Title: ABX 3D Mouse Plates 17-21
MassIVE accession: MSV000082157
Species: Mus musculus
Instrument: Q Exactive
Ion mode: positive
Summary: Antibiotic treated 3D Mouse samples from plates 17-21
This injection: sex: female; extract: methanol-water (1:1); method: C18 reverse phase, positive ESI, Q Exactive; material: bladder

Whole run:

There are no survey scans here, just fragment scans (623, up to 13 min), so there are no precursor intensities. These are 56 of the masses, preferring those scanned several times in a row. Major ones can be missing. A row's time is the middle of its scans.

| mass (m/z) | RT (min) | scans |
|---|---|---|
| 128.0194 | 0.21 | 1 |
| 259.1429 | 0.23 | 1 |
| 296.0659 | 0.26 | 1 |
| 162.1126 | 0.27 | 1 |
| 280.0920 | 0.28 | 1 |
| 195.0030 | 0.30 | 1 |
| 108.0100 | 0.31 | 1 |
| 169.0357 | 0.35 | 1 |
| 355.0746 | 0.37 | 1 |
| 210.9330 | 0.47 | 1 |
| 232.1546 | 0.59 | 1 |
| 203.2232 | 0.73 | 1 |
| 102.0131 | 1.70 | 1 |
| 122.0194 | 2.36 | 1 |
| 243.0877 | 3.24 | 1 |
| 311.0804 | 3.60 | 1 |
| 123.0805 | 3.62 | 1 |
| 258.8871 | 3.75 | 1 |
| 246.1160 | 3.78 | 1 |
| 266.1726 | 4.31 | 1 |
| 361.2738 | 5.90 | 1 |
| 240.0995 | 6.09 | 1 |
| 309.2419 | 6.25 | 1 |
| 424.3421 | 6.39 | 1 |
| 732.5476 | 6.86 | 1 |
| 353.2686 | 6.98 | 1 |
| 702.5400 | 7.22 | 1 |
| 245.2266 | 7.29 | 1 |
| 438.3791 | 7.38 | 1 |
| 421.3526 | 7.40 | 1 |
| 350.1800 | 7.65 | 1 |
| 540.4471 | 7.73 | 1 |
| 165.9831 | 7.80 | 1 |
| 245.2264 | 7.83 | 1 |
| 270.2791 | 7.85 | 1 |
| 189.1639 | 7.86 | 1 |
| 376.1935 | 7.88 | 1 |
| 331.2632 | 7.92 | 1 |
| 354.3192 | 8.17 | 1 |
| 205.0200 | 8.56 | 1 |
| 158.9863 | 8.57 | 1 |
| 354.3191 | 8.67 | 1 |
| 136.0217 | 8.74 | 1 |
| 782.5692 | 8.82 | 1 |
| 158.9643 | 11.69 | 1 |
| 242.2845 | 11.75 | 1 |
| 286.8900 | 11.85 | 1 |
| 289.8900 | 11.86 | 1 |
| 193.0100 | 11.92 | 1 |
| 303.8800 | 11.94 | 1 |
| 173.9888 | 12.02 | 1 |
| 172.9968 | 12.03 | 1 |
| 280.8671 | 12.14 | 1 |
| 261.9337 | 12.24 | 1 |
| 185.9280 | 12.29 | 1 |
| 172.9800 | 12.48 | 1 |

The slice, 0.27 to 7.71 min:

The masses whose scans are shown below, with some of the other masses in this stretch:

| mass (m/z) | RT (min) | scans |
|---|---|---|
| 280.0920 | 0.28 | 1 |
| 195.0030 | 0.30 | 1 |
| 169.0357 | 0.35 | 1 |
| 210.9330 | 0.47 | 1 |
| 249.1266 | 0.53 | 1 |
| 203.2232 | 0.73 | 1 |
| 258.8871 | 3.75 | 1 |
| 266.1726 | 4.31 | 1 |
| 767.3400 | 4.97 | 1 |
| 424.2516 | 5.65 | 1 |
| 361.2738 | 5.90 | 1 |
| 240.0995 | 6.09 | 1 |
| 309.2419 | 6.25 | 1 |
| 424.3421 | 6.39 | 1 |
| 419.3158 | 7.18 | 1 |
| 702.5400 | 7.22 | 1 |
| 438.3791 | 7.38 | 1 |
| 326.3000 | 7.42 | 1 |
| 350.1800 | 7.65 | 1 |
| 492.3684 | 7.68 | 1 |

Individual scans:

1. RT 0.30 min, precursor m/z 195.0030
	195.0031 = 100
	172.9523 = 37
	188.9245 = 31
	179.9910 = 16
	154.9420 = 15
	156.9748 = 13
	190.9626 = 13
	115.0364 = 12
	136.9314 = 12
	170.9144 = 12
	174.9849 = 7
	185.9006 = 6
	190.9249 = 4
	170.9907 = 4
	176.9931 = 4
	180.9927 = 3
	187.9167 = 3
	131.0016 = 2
Likely inorganic or metal-containing ion.

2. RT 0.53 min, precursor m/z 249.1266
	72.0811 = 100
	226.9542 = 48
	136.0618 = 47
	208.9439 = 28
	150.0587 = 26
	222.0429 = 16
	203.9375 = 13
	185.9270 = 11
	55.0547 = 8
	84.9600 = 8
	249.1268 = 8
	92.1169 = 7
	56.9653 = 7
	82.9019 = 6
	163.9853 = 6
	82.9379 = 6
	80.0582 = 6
Ion C10H21N2O3S+, likely [M+H]+ of C10H20N2O3S; structure open.

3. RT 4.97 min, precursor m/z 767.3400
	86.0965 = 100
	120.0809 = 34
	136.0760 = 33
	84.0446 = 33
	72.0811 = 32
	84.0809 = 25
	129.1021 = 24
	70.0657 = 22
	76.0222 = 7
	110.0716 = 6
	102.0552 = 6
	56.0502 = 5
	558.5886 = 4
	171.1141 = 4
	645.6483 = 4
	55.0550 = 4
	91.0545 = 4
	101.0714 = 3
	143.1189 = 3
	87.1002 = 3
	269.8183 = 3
By mass alone: 136.0760 C8H10NO+, 129.1021 C6H13N2O+, 120.0809 C8H10N+, 110.0716 C5H8N3+, 102.0552 C4H8NO2+, 86.0965 C5H12N+, 84.0809 C5H10N+, 84.0446 C4H6NO+, 72.0811 C4H10N+, 70.0657 C4H8N+. Commonly read as 136.0760 (tyrosine immonium), 120.0809 (phenylalanine immonium), 86.0965 (leucine or isoleucine immonium), though other structures fit.

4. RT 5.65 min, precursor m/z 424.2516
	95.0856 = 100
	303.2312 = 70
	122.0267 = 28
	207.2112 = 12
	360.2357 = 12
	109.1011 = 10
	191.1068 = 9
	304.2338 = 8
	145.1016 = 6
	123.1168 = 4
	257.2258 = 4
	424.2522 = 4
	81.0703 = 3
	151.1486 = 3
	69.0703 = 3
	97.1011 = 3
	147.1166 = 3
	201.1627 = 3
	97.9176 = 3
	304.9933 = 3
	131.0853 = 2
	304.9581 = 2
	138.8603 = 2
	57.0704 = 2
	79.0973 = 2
Tentative composition C23H38NO4S+.
Peak assignments:
  95.0856 C7H11+
  109.1011 C8H13+
  122.0267 C3H8NO2S+
  123.1168 C9H15+
  145.1016 C11H13+
  191.1068 C12H15O2+
  207.2112 C15H27+
  303.2312 C20H31O2+
  360.2357 C22H34NOS+
  424.2522 C23H38NO4S+ precursor

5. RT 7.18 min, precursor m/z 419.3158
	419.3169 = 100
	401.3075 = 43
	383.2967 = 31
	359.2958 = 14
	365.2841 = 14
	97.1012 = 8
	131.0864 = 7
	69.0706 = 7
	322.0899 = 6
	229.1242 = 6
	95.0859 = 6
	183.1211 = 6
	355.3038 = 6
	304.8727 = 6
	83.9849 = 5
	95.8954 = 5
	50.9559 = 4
The ion is C26H43O4+.

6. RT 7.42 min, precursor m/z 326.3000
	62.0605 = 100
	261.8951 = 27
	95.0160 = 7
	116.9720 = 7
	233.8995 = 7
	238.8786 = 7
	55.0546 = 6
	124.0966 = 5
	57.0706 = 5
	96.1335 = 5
By mass alone: 62.0605 C2H8NO+, 55.0546 C4H7+.

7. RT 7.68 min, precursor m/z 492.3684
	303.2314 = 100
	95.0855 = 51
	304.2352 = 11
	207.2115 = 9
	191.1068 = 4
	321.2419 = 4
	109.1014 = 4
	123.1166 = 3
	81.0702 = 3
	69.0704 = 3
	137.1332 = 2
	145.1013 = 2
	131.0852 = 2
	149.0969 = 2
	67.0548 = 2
Tentative composition C29H50NO5+.
Peak assignments:
  95.0855 C7H11+
  191.1068 C12H15O2+
  207.2115 C15H27+
  303.2314 C20H31O2+

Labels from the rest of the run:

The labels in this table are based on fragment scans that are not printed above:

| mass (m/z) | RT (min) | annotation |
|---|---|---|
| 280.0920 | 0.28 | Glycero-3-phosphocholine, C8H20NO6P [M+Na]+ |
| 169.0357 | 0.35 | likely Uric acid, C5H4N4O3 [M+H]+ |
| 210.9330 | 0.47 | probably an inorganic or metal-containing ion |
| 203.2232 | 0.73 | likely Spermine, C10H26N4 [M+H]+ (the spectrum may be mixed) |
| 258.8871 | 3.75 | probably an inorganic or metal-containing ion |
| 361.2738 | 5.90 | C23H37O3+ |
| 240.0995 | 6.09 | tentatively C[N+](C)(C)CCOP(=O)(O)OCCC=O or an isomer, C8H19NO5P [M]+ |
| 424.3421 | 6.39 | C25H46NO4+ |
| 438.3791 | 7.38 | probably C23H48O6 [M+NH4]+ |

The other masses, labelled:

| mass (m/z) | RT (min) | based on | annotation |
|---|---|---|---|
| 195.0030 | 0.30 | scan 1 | probably an inorganic or metal-containing ion |
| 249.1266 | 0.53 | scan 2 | probably C10H20N2O3S [M+H]+ |
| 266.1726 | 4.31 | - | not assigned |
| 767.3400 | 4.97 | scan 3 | not assigned |
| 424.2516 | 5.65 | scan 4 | tentatively C23H38NO4S+ |
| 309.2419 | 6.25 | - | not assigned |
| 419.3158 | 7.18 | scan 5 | probably C26H43O4+ |
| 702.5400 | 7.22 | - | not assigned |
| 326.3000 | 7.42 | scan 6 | not assigned |
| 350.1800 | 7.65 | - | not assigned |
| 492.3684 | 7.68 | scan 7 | tentatively C29H50NO5+ |